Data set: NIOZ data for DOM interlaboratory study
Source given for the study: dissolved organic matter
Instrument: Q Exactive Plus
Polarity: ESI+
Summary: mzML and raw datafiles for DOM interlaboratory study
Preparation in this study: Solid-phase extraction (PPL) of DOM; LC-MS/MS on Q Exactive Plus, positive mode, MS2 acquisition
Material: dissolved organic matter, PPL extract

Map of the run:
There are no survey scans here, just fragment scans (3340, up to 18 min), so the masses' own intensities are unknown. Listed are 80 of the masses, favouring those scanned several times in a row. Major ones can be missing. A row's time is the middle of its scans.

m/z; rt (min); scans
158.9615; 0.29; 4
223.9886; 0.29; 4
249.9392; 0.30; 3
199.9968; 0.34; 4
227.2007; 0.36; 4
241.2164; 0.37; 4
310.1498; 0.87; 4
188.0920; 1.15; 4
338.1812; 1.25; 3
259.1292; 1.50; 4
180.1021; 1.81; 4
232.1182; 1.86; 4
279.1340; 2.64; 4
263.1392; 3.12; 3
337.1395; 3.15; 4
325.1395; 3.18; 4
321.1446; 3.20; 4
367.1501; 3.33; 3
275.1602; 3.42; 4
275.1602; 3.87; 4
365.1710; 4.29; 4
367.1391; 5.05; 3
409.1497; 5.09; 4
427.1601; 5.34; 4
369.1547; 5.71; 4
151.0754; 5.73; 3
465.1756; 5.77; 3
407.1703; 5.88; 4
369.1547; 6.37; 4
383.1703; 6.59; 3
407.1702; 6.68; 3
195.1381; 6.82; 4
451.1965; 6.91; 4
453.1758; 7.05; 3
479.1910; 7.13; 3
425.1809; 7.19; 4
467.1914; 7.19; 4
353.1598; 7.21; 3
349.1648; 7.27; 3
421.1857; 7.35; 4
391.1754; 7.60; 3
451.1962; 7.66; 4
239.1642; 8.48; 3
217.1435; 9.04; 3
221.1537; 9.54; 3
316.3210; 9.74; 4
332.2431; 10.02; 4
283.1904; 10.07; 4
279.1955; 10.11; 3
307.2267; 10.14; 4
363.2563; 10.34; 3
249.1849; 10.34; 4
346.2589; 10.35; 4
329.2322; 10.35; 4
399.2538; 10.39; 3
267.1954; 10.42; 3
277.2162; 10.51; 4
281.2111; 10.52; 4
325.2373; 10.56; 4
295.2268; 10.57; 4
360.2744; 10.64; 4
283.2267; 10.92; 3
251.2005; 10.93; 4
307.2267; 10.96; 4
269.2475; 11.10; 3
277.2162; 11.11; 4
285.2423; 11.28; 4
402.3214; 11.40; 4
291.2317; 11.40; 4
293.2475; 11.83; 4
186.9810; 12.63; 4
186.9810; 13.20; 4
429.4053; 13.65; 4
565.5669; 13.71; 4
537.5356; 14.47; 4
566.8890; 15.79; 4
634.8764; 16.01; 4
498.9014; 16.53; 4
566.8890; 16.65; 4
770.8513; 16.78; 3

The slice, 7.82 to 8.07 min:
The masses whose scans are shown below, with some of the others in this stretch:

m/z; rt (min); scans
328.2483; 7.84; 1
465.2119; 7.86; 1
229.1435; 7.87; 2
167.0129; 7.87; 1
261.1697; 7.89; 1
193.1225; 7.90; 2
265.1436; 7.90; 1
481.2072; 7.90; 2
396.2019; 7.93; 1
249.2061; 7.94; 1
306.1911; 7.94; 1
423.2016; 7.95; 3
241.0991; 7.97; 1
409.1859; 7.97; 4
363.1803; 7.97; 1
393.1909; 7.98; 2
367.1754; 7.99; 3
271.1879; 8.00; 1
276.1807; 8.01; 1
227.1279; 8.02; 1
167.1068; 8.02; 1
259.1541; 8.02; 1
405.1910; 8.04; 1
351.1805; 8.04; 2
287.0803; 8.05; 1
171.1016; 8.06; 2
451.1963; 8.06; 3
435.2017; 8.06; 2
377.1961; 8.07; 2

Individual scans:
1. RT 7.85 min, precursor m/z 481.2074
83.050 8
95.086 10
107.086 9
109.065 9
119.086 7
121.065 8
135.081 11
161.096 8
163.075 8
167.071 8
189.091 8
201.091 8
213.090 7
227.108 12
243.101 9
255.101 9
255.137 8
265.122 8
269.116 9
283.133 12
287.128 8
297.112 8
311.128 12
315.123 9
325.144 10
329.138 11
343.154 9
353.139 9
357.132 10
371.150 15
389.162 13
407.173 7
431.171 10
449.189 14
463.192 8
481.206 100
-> Best ion formula, uncertain: C24H33O10+. This ion alone may not settle the call.
Peak formulas, by exact mass: m/z 481.206 precursor; m/z 431.171 C23H27O8+; m/z 371.150 C21H23O6+; m/z 353.139 C21H21O5+; m/z 343.154 C20H23O5+; m/z 329.138 C19H21O5+; m/z 315.123 C18H19O5+; m/z 287.128 C17H19O4+; m/z 283.133 C18H19O3+; m/z 255.101 C16H15O3+; m/z 227.108 C15H15O2+; m/z 201.091 C13H13O2+; m/z 189.091 C12H13O2+; m/z 167.071 C9H11O3+; m/z 163.075 C10H11O2+; m/z 161.096 C11H13O+; m/z 135.081 C9H11O+; m/z 121.065 C8H9O+; m/z 119.086 C9H11+; m/z 109.065 C7H9O+; m/z 107.086 C8H11+; m/z 95.086 C7H11+; m/z 83.050 C5H7O+

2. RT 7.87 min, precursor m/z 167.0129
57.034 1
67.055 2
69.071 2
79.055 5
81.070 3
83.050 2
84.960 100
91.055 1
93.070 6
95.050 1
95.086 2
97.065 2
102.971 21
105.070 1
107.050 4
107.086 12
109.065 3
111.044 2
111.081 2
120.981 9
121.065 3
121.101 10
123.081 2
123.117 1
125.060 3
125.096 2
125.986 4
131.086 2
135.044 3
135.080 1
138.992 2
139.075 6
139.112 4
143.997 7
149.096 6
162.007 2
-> Likely inorganic or metal-containing ion. This scan alone may not settle the call.

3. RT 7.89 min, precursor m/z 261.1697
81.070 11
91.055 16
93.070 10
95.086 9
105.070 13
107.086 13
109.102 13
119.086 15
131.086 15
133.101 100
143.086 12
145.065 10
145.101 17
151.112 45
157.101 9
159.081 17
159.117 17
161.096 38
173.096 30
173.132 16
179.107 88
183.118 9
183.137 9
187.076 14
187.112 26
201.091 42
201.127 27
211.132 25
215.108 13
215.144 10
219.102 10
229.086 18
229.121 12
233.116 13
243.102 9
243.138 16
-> Likely formula C13H24O5 ([M+H]+, ion C13H25O5+).
Peak formulas, by exact mass: m/z 179.107 C11H15O2+; m/z 173.096 C12H13O+; m/z 161.096 C11H13O+; m/z 159.117 C12H15+; m/z 159.081 C11H11O+; m/z 157.101 C12H13+; m/z 151.112 C10H15O+; m/z 145.101 C11H13+; m/z 145.065 C10H9O+; m/z 143.086 C11H11+; m/z 133.101 C10H13+; m/z 131.086 C10H11+; m/z 119.086 C9H11+; m/z 109.102 C8H13+; m/z 107.086 C8H11+; m/z 105.070 C8H9+; m/z 95.086 C7H11+; m/z 93.070 C7H9+; m/z 91.055 C7H7+; m/z 81.070 C6H9+

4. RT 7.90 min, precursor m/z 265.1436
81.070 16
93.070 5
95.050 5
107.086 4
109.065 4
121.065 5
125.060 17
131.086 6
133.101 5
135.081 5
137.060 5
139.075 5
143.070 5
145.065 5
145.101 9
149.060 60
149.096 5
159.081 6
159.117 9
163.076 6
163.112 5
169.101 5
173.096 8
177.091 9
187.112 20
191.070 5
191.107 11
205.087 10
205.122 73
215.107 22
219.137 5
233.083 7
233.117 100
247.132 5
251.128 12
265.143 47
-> Ion formula C15H21O4+; adduct and structure open.
Peak formulas, by exact mass: m/z 265.143 precursor; m/z 251.128 C14H19O4+; m/z 233.117 C14H17O3+; m/z 215.107 C14H15O2+; m/z 205.122 C13H17O2+; m/z 205.087 C12H13O3+; m/z 191.107 C12H15O2+; m/z 191.070 C11H11O3+; m/z 187.112 C13H15O+; m/z 177.091 C11H13O2+; m/z 173.096 C12H13O+; m/z 169.101 C13H13+; m/z 163.112 C11H15O+; m/z 163.076 C10H11O2+; m/z 159.117 C12H15+; m/z 159.081 C11H11O+; m/z 149.096 C10H13O+; m/z 149.060 C9H9O2+; m/z 145.101 C11H13+; m/z 145.065 C10H9O+; m/z 143.070 C7H11O3+; m/z 139.075 C8H11O2+; m/z 137.060 C8H9O2+; m/z 135.081 C9H11O+; m/z 133.101 C10H13+; m/z 131.086 C10H11+; m/z 125.060 C7H9O2+; m/z 121.065 C8H9O+; m/z 109.065 C7H9O+; m/z 107.086 C8H11+; m/z 95.050 C6H7O+; m/z 93.070 C7H9+; m/z 81.070 C6H9+

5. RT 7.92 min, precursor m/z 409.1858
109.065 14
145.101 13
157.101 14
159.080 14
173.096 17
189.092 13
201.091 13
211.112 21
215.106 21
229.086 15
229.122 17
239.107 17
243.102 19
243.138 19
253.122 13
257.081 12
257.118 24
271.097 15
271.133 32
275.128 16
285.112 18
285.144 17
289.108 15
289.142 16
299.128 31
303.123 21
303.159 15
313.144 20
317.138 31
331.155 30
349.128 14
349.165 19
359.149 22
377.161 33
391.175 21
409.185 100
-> Likely formula C21H28O8 ([M+H]+, ion C21H29O8+).
Peak formulas, by exact mass: m/z 409.185 precursor; m/z 377.161 C20H25O7+; m/z 359.149 C20H23O6+; m/z 349.165 C19H25O6+; m/z 331.155 C19H23O5+; m/z 317.138 C18H21O5+; m/z 313.144 C19H21O4+; m/z 303.159 C18H23O4+; m/z 303.123 C17H19O5+; m/z 299.128 C18H19O4+; m/z 289.108 C16H17O5+; m/z 275.128 C16H19O4+; m/z 271.133 C17H19O3+; m/z 257.118 C16H17O3+; m/z 243.138 C16H19O2+; m/z 243.102 C15H15O3+; m/z 229.122 C15H17O2+; m/z 229.086 C14H13O3+; m/z 211.112 C15H15O+; m/z 201.091 C13H13O2+; m/z 189.092 C12H13O2+; m/z 173.096 C12H13O+; m/z 159.080 C11H11O+; m/z 157.101 C12H13+; m/z 145.101 C11H13+; m/z 109.065 C7H9O+

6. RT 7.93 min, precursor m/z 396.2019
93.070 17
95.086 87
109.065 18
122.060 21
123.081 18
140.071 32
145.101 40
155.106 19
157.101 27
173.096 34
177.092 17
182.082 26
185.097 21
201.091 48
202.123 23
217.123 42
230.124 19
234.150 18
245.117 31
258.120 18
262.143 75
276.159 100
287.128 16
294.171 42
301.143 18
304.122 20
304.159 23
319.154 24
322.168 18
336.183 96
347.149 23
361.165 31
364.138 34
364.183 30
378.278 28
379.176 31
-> Ion formula C20H30NO7+; adduct and structure open.
Peak formulas, by exact mass: m/z 379.176 C20H27O7+; m/z 361.165 C20H25O6+; m/z 347.149 C19H23O6+; m/z 294.171 C16H24NO4+; m/z 287.128 C17H19O4+; m/z 245.117 C15H17O3+; m/z 234.150 C14H20NO2+; m/z 217.123 C14H17O2+; m/z 202.123 C13H16NO+; m/z 201.091 C13H13O2+; m/z 185.097 C13H13O+; m/z 182.082 C9H12NO3+; m/z 177.092 C11H13O2+; m/z 173.096 C12H13O+; m/z 157.101 C12H13+; m/z 155.106 C9H15O2+; m/z 145.101 C11H13+; m/z 123.081 C8H11O+; m/z 109.065 C7H9O+; m/z 95.086 C7H11+; m/z 93.070 C7H9+

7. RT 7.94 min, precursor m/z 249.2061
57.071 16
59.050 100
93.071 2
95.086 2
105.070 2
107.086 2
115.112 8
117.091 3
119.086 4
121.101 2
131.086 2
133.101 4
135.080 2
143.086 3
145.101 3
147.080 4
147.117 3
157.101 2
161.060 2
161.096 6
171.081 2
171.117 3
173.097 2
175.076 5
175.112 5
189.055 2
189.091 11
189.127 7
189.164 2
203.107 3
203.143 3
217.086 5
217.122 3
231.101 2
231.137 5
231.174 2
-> Likely formula C13H28O4 ([M+H]+, ion C13H29O4+).
Peak formulas, by exact mass: m/z 133.101 C10H13+; m/z 115.112 C7H15O+; m/z 59.050 C3H7O+; m/z 57.071 C4H9+

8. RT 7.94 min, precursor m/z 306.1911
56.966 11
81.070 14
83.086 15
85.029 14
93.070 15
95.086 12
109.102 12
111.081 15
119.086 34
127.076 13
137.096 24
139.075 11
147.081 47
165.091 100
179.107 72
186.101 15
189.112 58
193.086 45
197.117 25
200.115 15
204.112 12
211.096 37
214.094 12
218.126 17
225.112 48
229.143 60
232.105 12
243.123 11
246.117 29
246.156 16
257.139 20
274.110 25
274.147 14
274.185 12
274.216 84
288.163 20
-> Likely formula C14H24O6 ([M+NH4]+, ion C14H28NO6+).
Peak formulas, by exact mass: m/z 257.139 C13H21O5+; m/z 243.123 C12H19O5+; m/z 229.143 C12H21O4+; m/z 225.112 C12H17O4+; m/z 211.096 C11H15O4+; m/z 197.117 C11H17O3+; m/z 193.086 C11H13O3+; m/z 189.112 C9H17O4+; m/z 179.107 C11H15O2+; m/z 165.091 C10H13O2+; m/z 147.081 C10H11O+; m/z 139.075 C8H11O2+; m/z 137.096 C9H13O+; m/z 127.076 C7H11O2+; m/z 119.086 C9H11+; m/z 111.081 C7H11O+; m/z 109.102 C8H13+; m/z 95.086 C7H11+; m/z 93.070 C7H9+; m/z 85.029 C4H5O2+; m/z 83.086 C6H11+; m/z 81.070 C6H9+
Structure candidates for C14H24O6 [M+NH4]+, most likely first: trimethyl octane-1,1,8-tricarboxylate, COC(=O)CCCCCCCC(C(=O)OC)C(=O)OC (0.05); COC(=O)CCCCCCC(=O)CC(OC)C(=O)OC (in silico) (0.05); trimethyl octane-1,2,8-tricarboxylate, COC(=O)CCCCCCC(CC(=O)OC)C(=O)OC (0.03); other (0.87)

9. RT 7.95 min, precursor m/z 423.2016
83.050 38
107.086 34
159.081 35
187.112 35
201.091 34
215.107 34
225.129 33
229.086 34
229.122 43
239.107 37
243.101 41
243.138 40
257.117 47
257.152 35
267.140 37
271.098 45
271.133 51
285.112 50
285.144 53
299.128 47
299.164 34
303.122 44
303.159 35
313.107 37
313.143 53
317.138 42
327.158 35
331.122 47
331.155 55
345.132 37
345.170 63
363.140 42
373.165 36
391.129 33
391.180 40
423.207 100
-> Likely formula C22H30O8 ([M+H]+, ion C22H31O8+).
Peak formulas, by exact mass: m/z 423.207 precursor; m/z 373.165 C21H25O6+; m/z 345.170 C20H25O5+; m/z 331.155 C19H23O5+; m/z 317.138 C18H21O5+; m/z 303.159 C18H23O4+; m/z 271.133 C17H19O3+; m/z 257.117 C16H17O3+; m/z 243.138 C16H19O2+; m/z 243.101 C15H15O3+; m/z 229.122 C15H17O2+; m/z 229.086 C14H13O3+; m/z 225.129 C16H17O+; m/z 215.107 C14H15O2+; m/z 201.091 C13H13O2+; m/z 187.112 C13H15O+; m/z 159.081 C11H11O+; m/z 107.086 C8H11+; m/z 83.050 C5H7O+

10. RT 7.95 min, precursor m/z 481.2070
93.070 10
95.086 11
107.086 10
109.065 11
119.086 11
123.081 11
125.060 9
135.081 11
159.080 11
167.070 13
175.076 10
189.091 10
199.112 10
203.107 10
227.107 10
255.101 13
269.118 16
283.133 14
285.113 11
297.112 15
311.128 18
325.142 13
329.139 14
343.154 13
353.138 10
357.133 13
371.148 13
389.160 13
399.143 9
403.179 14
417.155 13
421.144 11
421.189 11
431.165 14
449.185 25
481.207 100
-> Ion formula C24H33O10+; adduct and structure open. This ion alone may not settle the call.
Peak formulas, by exact mass: m/z 481.207 precursor; m/z 417.155 C22H25O8+; m/z 389.160 C21H25O7+; m/z 343.154 C20H23O5+; m/z 329.139 C19H21O5+; m/z 285.113 C17H17O4+; m/z 269.118 C17H17O3+; m/z 255.101 C16H15O3+; m/z 227.107 C15H15O2+; m/z 203.107 C13H15O2+; m/z 199.112 C14H15O+; m/z 189.091 C12H13O2+; m/z 175.076 C11H11O2+; m/z 167.070 C9H11O3+; m/z 159.080 C11H11O+; m/z 135.081 C9H11O+; m/z 125.060 C7H9O2+; m/z 123.081 C8H11O+; m/z 119.086 C9H11+; m/z 109.065 C7H9O+; m/z 107.086 C8H11+; m/z 95.086 C7H11+; m/z 93.070 C7H9+

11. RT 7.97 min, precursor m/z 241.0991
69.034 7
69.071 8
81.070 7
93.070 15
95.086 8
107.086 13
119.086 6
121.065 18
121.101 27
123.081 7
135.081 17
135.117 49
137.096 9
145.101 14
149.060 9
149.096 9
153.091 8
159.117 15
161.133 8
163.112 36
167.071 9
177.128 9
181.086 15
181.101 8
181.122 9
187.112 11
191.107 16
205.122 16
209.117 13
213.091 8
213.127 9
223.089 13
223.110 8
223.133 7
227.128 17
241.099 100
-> Ion formula C13H18ClO2+; adduct and structure open.
Peak formulas, by exact mass: m/z 241.099 precursor; m/z 223.089 C13H16ClO+; m/z 205.122 C13H17O2+; m/z 191.107 C12H15O2+; m/z 187.112 C13H15O+; m/z 181.122 C11H17O2+; m/z 177.128 C12H17O+; m/z 163.112 C11H15O+; m/z 161.133 C12H17+; m/z 159.117 C12H15+; m/z 153.091 C9H13O2+; m/z 149.096 C10H13O+; m/z 149.060 C9H9O2+; m/z 145.101 C11H13+; m/z 137.096 C9H13O+; m/z 135.117 C10H15+; m/z 135.081 C9H11O+; m/z 123.081 C8H11O+; m/z 121.101 C9H13+; m/z 121.065 C8H9O+; m/z 119.086 C9H11+; m/z 107.086 C8H11+; m/z 95.086 C7H11+; m/z 93.070 C7H9+; m/z 81.070 C6H9+; m/z 69.071 C5H9+; m/z 69.034 C4H5O+

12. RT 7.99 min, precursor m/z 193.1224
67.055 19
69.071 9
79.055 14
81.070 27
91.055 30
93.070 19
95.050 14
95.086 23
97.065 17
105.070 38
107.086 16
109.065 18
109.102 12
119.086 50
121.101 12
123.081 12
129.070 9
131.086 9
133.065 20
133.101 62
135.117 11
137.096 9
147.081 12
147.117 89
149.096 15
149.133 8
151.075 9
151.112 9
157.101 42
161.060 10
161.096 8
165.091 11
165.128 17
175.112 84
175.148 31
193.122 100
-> Ion formula C12H17O2+; adduct and structure open.
Peak formulas, by exact mass: m/z 193.122 precursor; m/z 175.112 C12H15O+; m/z 165.128 C11H17O+; m/z 165.091 C10H13O2+; m/z 161.096 C11H13O+; m/z 157.101 C12H13+; m/z 151.112 C10H15O+; m/z 151.075 C9H11O2+; m/z 149.133 C11H17+; m/z 149.096 C10H13O+; m/z 147.117 C11H15+; m/z 147.081 C10H11O+; m/z 137.096 C9H13O+; m/z 135.117 C10H15+; m/z 133.101 C10H13+; m/z 133.065 C9H9O+; m/z 131.086 C10H11+; m/z 129.070 C10H9+; m/z 123.081 C8H11O+; m/z 121.101 C9H13+; m/z 119.086 C9H11+; m/z 109.102 C8H13+; m/z 109.065 C7H9O+; m/z 107.086 C8H11+; m/z 105.070 C8H9+; m/z 97.065 C6H9O+; m/z 95.086 C7H11+; m/z 95.050 C6H7O+; m/z 93.070 C7H9+; m/z 91.055 C7H7+; m/z 81.070 C6H9+; m/z 79.055 C6H7+; m/z 69.071 C5H9+; m/z 67.055 C5H7+

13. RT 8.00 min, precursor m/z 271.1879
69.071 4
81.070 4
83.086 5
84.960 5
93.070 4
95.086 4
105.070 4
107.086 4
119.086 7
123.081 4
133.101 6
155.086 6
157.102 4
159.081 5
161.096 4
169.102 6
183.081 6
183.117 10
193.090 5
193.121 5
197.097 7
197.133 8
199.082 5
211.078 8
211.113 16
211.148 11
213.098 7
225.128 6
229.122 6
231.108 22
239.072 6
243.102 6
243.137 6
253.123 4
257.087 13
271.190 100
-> Comes out with scan 7, and the two masses fit one molecule, C13H28O4, as [M+H]+ there and [M+Na]+ here. So this ion is probably C13H28NaO4+.

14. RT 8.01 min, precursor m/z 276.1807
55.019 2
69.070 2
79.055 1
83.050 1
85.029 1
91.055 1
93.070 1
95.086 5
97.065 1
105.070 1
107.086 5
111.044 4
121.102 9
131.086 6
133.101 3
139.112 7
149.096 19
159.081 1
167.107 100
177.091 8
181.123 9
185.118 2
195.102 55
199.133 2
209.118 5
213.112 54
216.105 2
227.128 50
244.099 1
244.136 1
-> Likely formula C13H22O5 ([M+NH4]+, ion C13H26NO5+).
Peak formulas, by exact mass: m/z 227.128 C12H19O4+; m/z 213.112 C11H17O4+; m/z 209.118 C12H17O3+; m/z 195.102 C11H15O3+; m/z 181.123 C11H17O2+; m/z 177.091 C11H13O2+; m/z 167.107 C10H15O2+; m/z 149.096 C10H13O+; m/z 139.112 C9H15O+; m/z 131.086 C10H11+; m/z 121.102 C9H13+; m/z 107.086 C8H11+; m/z 95.086 C7H11+
Structure candidates for C13H22O5 [M+NH4]+, most likely first: dimethyl 4-oxoundecanedioate, COC(=O)CCCCCCC(=O)CCC(=O)OC (0.43); dimethyl 6-oxoundecanedioate, COC(=O)CCCCC(=O)CCCCC(=O)OC (0.09); dimethyl 5-oxoundecanedioate, COC(=O)CCCCCC(=O)CCCC(=O)OC (0.06); dimethyl 2-(4-oxobutyl)heptanedioate, COC(=O)CCCCC(CCCC=O)C(=O)OC (0.06); other (0.36)

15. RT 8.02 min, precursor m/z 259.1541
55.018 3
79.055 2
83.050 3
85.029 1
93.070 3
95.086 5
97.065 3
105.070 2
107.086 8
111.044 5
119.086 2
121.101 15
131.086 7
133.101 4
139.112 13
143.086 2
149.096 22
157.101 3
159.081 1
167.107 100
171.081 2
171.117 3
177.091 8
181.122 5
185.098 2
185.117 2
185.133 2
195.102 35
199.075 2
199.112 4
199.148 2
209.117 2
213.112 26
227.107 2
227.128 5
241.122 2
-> Comes out with scan 14, and the two masses fit one molecule, C13H22O5, as [M+NH4]+ there and [M+H]+ here. [M+H]+ of C13H22O5; a weak lead is dimethyl 4-oxoundecanedioate, COC(=O)CCCCCCC(=O)CCC(=O)OC or something close to it.
Peak formulas, by exact mass: m/z 227.128 C12H19O4+; m/z 213.112 C11H17O4+; m/z 195.102 C11H15O3+; m/z 181.122 C11H17O2+; m/z 177.091 C11H13O2+; m/z 167.107 C10H15O2+; m/z 149.096 C10H13O+; m/z 139.112 C9H15O+; m/z 131.086 C10H11+; m/z 121.101 C9H13+; m/z 111.044 C6H7O2+; m/z 107.086 C8H11+; m/z 95.086 C7H11+
Structure candidates for C13H22O5 [M+H]+, most likely first: dimethyl 4-oxoundecanedioate, COC(=O)CCCCCCC(=O)CCC(=O)OC (0.14); other (0.86)

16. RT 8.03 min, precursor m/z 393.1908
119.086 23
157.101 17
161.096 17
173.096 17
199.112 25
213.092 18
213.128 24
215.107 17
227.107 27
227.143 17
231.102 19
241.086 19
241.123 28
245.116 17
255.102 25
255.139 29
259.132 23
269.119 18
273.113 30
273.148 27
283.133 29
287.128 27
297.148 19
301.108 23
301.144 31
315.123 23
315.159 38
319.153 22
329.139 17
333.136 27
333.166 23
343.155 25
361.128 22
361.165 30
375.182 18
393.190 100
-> Likely formula C21H28O7 ([M+H]+, ion C21H29O7+).
Peak formulas, by exact mass: m/z 393.190 precursor; m/z 375.182 C21H27O6+; m/z 361.165 C20H25O6+; m/z 343.155 C20H23O5+; m/z 329.139 C19H21O5+; m/z 315.159 C19H23O4+; m/z 315.123 C18H19O5+; m/z 301.144 C18H21O4+; m/z 283.133 C18H19O3+; m/z 273.113 C16H17O4+; m/z 255.139 C17H19O2+; m/z 241.123 C16H17O2+; m/z 231.102 C14H15O3+; m/z 227.107 C15H15O2+; m/z 215.107 C14H15O2+; m/z 213.128 C15H17O+; m/z 213.092 C14H13O2+; m/z 199.112 C14H15O+; m/z 173.096 C12H13O+; m/z 161.096 C11H13O+; m/z 157.101 C12H13+; m/z 119.086 C9H11+

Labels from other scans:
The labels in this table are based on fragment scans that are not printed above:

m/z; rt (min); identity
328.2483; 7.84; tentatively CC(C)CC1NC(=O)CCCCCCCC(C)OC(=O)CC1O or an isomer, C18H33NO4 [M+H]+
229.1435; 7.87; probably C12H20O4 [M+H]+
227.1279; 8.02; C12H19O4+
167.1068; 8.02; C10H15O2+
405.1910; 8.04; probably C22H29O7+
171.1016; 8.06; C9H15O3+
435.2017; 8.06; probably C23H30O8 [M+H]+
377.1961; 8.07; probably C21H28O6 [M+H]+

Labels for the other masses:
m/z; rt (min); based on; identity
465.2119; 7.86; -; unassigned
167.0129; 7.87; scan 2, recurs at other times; probably an inorganic or metal-containing ion (perhaps background, or a peak's tail)
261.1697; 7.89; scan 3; probably C13H24O5 [M+H]+
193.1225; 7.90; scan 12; C12H17O2+
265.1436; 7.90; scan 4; C15H21O4+
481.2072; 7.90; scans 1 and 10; tentatively C24H33O10+
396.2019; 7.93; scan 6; C20H30NO7+
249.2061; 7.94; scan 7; probably C13H28O4 [M+H]+
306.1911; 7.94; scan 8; probably C14H24O6 [M+NH4]+
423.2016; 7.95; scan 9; probably C22H30O8 [M+H]+
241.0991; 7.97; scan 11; C13H18ClO2+
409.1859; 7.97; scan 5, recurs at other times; probably C21H28O8 [M+H]+ (perhaps background, or a peak's tail)
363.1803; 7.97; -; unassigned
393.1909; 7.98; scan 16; probably C21H28O7 [M+H]+
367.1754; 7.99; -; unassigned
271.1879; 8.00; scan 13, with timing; probably [M+Na]+ of the molecule that gives 249.2061 (C13H28O4)
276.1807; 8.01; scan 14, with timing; probably [M+NH4]+ of the molecule that gives 259.1541 (tentatively dimethyl 4-oxoundecanedioate or an isomer)
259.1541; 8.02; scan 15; tentatively dimethyl 4-oxoundecanedioate or an isomer, C13H22O5 [M+H]+
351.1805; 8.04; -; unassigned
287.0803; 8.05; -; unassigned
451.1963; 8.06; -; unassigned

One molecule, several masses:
- At 7.94 min, 2 masses probably come from one molecule, C13H28O4: 249.2061 [M+H]+ and 271.1879 [M+Na]+.
- At 8.02 min, 2 masses probably come from one molecule, tentatively dimethyl 4-oxoundecanedioate or an isomer (C13H22O5): 259.1541 [M+H]+ and 276.1807 [M+NH4]+.